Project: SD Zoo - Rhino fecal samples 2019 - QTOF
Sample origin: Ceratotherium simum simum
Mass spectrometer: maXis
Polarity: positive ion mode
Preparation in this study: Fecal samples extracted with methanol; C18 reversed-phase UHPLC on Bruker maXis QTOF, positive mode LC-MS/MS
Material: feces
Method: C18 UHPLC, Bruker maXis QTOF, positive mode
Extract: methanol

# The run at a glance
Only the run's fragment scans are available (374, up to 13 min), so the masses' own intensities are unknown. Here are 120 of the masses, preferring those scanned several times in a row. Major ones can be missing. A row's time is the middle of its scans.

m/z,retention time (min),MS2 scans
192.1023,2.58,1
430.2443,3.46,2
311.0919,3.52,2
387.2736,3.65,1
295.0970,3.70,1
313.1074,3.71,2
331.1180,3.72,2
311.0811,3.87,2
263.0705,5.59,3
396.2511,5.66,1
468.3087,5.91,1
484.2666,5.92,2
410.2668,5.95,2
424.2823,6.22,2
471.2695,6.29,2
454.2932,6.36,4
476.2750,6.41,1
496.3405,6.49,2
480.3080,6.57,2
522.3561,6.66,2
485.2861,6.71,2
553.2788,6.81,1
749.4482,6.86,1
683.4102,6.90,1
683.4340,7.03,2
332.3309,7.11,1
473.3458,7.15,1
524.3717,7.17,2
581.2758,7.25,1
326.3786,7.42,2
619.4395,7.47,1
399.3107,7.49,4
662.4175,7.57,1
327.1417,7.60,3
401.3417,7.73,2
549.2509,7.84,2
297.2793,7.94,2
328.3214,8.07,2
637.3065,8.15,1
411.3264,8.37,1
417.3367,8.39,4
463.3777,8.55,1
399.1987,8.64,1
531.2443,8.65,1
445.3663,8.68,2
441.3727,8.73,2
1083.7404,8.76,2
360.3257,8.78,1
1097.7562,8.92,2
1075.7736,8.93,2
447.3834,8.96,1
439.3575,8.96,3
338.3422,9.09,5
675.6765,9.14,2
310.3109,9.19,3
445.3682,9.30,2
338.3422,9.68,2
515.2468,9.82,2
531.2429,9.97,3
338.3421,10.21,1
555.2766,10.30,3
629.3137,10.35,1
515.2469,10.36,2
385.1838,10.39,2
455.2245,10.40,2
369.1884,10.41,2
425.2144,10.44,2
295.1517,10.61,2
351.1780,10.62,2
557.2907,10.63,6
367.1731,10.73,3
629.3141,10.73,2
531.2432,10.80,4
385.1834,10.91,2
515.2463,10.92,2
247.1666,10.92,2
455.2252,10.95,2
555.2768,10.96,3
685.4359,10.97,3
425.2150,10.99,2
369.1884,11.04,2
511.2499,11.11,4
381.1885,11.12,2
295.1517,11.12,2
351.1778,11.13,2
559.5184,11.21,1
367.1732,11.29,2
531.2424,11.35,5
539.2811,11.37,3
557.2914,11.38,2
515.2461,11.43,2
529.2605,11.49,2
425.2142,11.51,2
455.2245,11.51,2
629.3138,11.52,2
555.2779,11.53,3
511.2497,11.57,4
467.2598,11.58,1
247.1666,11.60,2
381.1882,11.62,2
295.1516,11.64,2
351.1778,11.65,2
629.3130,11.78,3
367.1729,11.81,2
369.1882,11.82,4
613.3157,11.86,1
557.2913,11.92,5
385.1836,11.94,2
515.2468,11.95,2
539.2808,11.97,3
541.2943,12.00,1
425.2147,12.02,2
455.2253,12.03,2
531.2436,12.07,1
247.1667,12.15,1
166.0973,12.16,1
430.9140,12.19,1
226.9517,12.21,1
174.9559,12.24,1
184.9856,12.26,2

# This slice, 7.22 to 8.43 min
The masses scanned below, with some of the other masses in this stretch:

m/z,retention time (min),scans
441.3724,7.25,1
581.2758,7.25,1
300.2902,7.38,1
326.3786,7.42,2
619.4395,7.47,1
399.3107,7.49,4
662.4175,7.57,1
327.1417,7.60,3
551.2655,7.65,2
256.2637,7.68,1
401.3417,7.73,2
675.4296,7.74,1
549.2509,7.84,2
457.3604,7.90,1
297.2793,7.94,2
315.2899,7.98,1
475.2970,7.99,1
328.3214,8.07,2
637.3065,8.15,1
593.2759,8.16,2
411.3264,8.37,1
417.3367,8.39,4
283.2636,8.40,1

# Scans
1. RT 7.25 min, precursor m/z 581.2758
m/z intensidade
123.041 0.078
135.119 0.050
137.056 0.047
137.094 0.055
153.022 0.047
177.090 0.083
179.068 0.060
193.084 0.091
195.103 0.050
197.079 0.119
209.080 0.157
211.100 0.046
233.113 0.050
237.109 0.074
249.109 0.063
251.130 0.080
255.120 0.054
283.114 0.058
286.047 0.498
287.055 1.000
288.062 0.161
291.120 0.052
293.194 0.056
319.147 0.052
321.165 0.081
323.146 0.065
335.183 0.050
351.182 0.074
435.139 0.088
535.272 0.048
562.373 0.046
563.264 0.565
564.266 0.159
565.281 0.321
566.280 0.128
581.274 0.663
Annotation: Ion C27H34FN10O4+; neutral C27H33FN10O4, RDBE 16; structure open.
Peak assignments:
- m/z 581.274 C27H34FN10O4+ (precursor)
- m/z 563.264 C27H32FN10O3+ (loss of H2O)
- m/z 251.130 C12H16FN4O+
- m/z 135.119 C7H16FO+

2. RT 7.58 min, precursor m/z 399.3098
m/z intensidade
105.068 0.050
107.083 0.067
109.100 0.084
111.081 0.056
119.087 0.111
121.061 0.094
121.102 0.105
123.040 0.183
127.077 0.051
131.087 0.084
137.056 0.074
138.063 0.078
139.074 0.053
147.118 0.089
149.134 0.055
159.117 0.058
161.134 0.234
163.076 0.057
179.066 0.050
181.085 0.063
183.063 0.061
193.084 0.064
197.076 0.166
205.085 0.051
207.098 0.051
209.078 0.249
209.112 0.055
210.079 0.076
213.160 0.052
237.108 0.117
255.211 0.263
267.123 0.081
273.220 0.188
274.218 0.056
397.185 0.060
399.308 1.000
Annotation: Small ions: 159.117 C12H15+, 121.102 C9H13+, 111.081 C7H11O+.

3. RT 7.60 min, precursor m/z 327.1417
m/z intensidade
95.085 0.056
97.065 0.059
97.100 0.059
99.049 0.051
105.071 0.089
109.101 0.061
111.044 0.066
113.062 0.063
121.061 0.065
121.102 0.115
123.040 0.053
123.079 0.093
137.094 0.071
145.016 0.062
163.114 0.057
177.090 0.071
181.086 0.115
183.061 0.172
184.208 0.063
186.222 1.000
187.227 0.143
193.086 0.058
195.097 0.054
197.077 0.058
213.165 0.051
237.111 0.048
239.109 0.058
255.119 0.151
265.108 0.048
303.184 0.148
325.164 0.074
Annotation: Small ions: 109.101 C8H13+, 97.065 C6H9O+, 95.085 C7H11+.

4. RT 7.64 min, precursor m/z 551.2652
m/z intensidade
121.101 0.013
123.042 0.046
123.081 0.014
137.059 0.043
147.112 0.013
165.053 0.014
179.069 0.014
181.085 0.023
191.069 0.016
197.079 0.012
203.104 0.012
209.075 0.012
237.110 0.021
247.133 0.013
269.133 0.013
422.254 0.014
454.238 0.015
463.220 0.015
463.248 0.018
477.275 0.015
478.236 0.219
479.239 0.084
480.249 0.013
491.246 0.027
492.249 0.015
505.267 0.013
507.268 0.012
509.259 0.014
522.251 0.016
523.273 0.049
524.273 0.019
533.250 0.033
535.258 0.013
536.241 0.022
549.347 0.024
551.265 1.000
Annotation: Ion formula probably C33H35N4O4+. (p = 0.58). Likely class: Tetrapyrroles and derivatives.
Peak assignments:
- m/z 551.265 C33H35N4O4+ (precursor)
- m/z 478.236 C32H32NO3+ (loss of CH3N3O)
- m/z 463.248 C30H31N4O+ (loss of C3H4O3)
- m/z 454.238 C30H32NO3+ (loss of C3H3N3O)
- m/z 269.133 C21H17+
- m/z 247.133 C15H19O3+
- m/z 191.069 C11H11O3+
- m/z 147.112 C6H15N2O2+
- m/z 121.101 C9H13+

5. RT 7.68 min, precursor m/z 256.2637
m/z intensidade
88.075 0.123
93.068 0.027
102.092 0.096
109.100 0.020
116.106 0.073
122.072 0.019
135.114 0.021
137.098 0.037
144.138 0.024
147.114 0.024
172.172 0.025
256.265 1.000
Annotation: Likely formula C16H33NO ([M+H]+, ion C16H34NO+). (p = 0.81). Likely class: Fatty Acyls. This scan alone may not settle the call.
Peak assignments:
- m/z 256.265 C16H34NO+ (precursor)
- m/z 144.138 C8H18NO+
- m/z 116.106 C6H14NO+
- m/z 102.092 C5H12NO+
- m/z 88.075 C4H10NO+

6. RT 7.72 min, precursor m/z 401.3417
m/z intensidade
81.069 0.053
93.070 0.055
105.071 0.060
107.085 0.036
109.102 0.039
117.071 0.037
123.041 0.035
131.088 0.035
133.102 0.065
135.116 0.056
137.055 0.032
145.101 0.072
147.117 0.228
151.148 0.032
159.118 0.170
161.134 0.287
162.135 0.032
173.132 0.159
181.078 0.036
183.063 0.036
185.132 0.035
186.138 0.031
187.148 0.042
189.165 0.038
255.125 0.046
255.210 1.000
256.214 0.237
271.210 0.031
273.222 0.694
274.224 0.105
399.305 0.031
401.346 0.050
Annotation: Ranked ion formulas (unconfirmed): C27H45O2+ 0.85. Under C27H45O2+: assigned product ions: 273.222 C19H29O+, 255.210 C19H27+, 187.148 C14H19+, 173.132 C13H17+, 159.118 C12H15+, 147.117 C11H15+, 145.101 C11H13+, 135.116 C10H15+, 93.070 C7H9+, 81.069 C6H9+.

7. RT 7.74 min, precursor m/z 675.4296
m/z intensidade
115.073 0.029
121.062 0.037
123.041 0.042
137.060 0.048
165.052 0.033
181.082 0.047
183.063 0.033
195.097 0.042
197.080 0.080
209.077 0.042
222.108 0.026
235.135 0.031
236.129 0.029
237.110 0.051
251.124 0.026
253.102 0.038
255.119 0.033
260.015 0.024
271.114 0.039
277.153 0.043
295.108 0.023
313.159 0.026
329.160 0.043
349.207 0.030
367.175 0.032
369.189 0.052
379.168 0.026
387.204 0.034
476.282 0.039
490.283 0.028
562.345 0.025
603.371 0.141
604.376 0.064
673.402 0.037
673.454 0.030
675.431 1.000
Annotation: Likely formula C34H60N4O8 ([M+Na]+, ion C34H60N4NaO8+). (p = 0.85). Likely class: Peptidomimetics. This scan alone may not settle the call.
Peak assignments:
- m/z 675.431 C34H60N4NaO8+ (precursor)
- m/z 603.371 C30H52N4NaO7+ (loss of C4H8O)
- m/z 562.345 C28H49N3NaO7+
- m/z 277.153 C13H22N2NaO3+
- m/z 260.015 C7H6N3O8+
- m/z 253.102 C8H17N2O7+
- m/z 251.124 C9H19N2O6+
- m/z 236.129 C13H18NO3+
- m/z 222.108 C7H16N3O5+
Candidates for C34H60N4O8 [M+Na]+, with the chance of each:
- CC(C)CC1NC(=O)C(C(C)C)NC(=O)C(C(C)C)OC(=O)C(CC(C)C)N(C)C(=O)C(C(C)C)NC(=O)C(CC(C)C)OC1=O, p=0.05
- Sporidesmolide II, CCC(C)C1N=C(O)C(C(C)C)OC(=O)C(CC(C)C)N(C)C(=O)C(C(C)C)N=C(O)C(C(C)C)OC(=O)C(CC(C)C)N=C1O, p=0.04
- CC(C)CC1C(=O)OC(C(C)C)C(=O)NC(C(C)C)C(=O)N(C)C(CC(C)C)C(=O)OC(C(C)C)C(=O)NC(C(C)C)C(=O)N1C (in silico), p=0.03
- none of these, p=0.88

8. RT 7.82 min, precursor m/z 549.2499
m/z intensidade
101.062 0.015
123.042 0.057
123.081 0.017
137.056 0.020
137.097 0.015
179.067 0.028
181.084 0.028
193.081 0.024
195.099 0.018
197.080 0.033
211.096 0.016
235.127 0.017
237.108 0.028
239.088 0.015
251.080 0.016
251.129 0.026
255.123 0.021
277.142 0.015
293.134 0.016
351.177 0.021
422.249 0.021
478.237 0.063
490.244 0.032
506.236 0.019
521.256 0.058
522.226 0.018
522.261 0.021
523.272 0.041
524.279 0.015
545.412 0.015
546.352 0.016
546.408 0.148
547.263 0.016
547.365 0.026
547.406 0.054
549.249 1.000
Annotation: Precursor loses CO to 521.256. Small ions: 137.097 C9H13O+, 123.081 C8H11O+.

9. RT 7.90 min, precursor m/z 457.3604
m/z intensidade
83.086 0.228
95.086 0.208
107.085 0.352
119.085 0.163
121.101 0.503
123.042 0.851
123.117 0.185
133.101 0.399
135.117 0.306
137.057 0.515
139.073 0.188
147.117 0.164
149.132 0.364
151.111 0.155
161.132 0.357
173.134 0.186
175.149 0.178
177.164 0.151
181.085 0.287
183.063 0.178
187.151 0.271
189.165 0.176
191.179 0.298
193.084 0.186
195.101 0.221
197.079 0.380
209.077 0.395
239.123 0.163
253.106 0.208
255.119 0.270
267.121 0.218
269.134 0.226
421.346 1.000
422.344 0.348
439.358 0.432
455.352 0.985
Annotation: Small ions: 161.132 C12H17+, 147.117 C11H15+, 135.117 C10H15+, 133.101 C10H13+, 123.117 C9H15+, 121.101 C9H13+, 119.085 C9H11+, 107.085 C8H11+, 95.086 C7H11+, 83.086 C6H11+.

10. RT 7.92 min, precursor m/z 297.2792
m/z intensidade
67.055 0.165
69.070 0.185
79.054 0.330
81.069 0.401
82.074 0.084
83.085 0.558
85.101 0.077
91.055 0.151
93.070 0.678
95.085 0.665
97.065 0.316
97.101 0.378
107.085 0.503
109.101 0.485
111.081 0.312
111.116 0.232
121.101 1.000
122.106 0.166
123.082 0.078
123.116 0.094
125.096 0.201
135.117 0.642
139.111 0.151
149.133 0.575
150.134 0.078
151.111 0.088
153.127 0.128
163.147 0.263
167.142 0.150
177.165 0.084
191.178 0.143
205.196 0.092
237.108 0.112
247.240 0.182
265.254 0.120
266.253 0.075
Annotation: Likely formula C19H36O2 ([M+H]+, ion C19H37O2+). (p = 0.82). Likely class: Fatty Acyls.
Peak assignments:
- m/z 163.147 C12H19+
- m/z 153.127 C10H17O+
- m/z 151.111 C10H15O+
- m/z 149.133 C11H17+
- m/z 139.111 C9H15O+
- m/z 135.117 C10H15+
- m/z 125.096 C8H13O+
- m/z 123.116 C9H15+
- m/z 121.101 C9H13+
- m/z 111.116 C8H15+
- m/z 111.081 C7H11O+
- m/z 109.101 C8H13+
- m/z 107.085 C8H11+
- m/z 97.101 C7H13+
- m/z 97.065 C6H9O+
- m/z 95.085 C7H11+
- m/z 93.070 C7H9+
- m/z 91.055 C7H7+
- m/z 85.101 C6H13+
- m/z 83.085 C6H11+
- m/z 81.069 C6H9+
- m/z 79.054 C6H7+
- m/z 69.070 C5H9+
- m/z 67.055 C5H7+

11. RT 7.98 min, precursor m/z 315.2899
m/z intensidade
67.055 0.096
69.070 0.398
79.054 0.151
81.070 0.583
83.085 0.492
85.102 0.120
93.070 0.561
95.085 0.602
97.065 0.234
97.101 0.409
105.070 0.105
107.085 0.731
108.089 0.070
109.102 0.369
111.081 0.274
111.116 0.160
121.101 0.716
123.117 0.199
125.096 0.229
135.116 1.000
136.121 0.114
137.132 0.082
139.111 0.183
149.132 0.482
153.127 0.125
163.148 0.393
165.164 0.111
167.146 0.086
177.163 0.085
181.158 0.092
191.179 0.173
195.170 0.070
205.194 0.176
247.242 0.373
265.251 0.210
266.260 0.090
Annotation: Likely formula C19H38O3 ([M+H]+, ion C19H39O3+). (p = 0.97). Likely class: Fatty Acyls.
Peak assignments:
- m/z 247.242 C18H31+
- m/z 165.164 C12H21+
- m/z 163.148 C12H19+
- m/z 153.127 C10H17O+
- m/z 149.132 C11H17+
- m/z 139.111 C9H15O+
- m/z 137.132 C10H17+
- m/z 135.116 C10H15+
- m/z 125.096 C8H13O+
- m/z 123.117 C9H15+
- m/z 121.101 C9H13+
- m/z 111.116 C8H15+
- m/z 111.081 C7H11O+
- m/z 109.102 C8H13+
- m/z 107.085 C8H11+
- m/z 105.070 C8H9+
- m/z 97.101 C7H13+
- m/z 97.065 C6H9O+
- m/z 95.085 C7H11+
- m/z 93.070 C7H9+
- m/z 85.102 C6H13+
- m/z 83.085 C6H11+
- m/z 81.070 C6H9+
- m/z 79.054 C6H7+
- m/z 69.070 C5H9+
- m/z 67.055 C5H7+

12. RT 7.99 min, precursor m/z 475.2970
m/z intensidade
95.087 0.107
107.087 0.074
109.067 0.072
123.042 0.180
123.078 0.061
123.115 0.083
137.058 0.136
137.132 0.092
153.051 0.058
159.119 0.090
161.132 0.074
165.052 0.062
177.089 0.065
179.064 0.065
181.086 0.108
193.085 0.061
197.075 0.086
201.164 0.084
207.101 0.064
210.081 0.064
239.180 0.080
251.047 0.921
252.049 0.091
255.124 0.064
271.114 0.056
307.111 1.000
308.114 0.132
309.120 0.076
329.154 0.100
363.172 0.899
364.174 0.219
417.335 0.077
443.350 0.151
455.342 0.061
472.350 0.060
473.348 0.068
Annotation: Likely formula C28H43O4P ([M+H]+, ion C28H44O4P+).

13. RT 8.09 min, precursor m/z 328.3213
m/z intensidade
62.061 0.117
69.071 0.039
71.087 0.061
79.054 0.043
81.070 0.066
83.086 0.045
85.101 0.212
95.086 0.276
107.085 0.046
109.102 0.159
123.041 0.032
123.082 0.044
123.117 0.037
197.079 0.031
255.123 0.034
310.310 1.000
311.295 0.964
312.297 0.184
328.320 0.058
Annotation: [M+H]+ of C20H41NO2; probably NAE 18:0, CCCCCCCCCCCCCCCCCC(=O)NCCO or a near isomer. (p = 0.79). Likely class: Organonitrogen compounds.
Peak assignments:
- m/z 328.320 C20H42NO2+ (precursor)
- m/z 311.295 C20H39O2+ (loss of NH3)
- m/z 310.310 C20H40NO+ (loss of H2O)
- m/z 109.102 C8H13+
- m/z 107.085 C8H11+
- m/z 95.086 C7H11+
- m/z 85.101 C6H13+
- m/z 83.086 C6H11+
- m/z 81.070 C6H9+
- m/z 79.054 C6H7+
- m/z 62.061 C2H8NO+

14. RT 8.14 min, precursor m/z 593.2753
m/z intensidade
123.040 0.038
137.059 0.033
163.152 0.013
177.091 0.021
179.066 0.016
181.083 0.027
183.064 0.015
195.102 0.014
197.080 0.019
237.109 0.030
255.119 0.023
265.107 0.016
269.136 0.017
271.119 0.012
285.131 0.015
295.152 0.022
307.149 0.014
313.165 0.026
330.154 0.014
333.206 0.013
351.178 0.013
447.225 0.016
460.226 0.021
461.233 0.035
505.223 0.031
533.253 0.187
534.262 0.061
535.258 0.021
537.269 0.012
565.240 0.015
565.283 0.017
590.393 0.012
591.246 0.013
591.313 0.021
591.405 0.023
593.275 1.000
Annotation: Ion formula probably C32H42NaO9+. This scan alone may not settle the call. (p = 0.71).
Peak assignments:
- m/z 593.275 C32H42NaO9+ (precursor)
- m/z 565.240 C30H38NaO9+ (loss of C2H4)
- m/z 534.262 C32H38O7+•
- m/z 505.223 C30H33O7+
- m/z 461.233 C29H33O5+
- m/z 333.206 C20H29O4+
- m/z 313.165 C16H25O6+
- m/z 307.149 C24H19+
- m/z 285.131 C12H22NaO6+
- m/z 269.136 C12H22NaO5+
- m/z 265.107 C14H17O5+

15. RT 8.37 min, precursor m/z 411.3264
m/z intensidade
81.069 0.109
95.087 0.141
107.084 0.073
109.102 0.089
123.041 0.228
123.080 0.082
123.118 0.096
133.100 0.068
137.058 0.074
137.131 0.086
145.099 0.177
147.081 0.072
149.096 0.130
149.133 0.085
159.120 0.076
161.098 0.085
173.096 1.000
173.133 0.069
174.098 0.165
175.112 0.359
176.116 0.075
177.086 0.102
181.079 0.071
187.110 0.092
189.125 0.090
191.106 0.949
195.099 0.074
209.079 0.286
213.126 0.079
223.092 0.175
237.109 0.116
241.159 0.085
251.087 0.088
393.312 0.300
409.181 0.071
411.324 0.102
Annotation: Ion formula C28H43O2+; adduct and structure open. This scan alone may not settle the call. (p = 0.95).
Peak assignments:
- m/z 411.324 C28H43O2+ (precursor)
- m/z 241.159 C17H21O+
- m/z 213.126 C15H17O+
- m/z 191.106 C12H15O2+
- m/z 175.112 C12H15O+
- m/z 173.133 C13H17+
- m/z 173.096 C12H13O+
- m/z 149.133 C11H17+
- m/z 149.096 C10H13O+
- m/z 147.081 C10H11O+
- m/z 123.118 C9H15+
- m/z 123.080 C8H11O+
- m/z 109.102 C8H13+
- m/z 81.069 C6H9+

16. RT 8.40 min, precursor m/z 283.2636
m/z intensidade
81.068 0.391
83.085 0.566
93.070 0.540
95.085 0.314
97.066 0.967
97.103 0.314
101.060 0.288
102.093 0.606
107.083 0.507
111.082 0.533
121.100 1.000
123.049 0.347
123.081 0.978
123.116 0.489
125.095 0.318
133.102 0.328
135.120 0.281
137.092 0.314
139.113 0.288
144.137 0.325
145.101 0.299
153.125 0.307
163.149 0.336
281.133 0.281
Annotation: Ion formula C18H35O2+; adduct and structure open. This scan alone may not settle the call.

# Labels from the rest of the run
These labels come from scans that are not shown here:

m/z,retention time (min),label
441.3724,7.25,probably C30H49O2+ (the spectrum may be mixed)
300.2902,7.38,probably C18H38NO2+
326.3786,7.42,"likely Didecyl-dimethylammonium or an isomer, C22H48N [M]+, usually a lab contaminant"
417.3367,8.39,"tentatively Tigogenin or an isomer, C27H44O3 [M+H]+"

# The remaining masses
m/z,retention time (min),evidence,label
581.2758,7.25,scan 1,C27H34FN10O4+
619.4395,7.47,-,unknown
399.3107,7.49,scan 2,unknown
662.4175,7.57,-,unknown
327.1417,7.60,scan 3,unknown
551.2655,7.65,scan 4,tentatively C33H35N4O4+
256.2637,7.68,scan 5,probably C16H33NO [M+H]+
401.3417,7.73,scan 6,unknown
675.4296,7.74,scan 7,probably C34H60N4O8 [M+Na]+
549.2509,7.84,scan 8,unknown
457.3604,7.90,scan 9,unknown
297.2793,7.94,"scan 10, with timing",probably [M+H-H2O]+ of the molecule that gives 315.2899 (C19H38O3)
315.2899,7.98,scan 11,probably C19H38O3 [M+H]+
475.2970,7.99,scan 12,probably C28H43O4P [M+H]+
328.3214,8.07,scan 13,"likely NAE 18:0 or an isomer, C20H41NO2 [M+H]+"
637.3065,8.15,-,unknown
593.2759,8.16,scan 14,tentatively C32H42NaO9+
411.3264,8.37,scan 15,probably C28H43O2+
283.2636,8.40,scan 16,probably C18H35O2+

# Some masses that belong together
- At 7.98 min, 2 masses probably come from one molecule, C19H38O3: 315.2899 [M+H]+ and 297.2793 [M+H-H2O]+.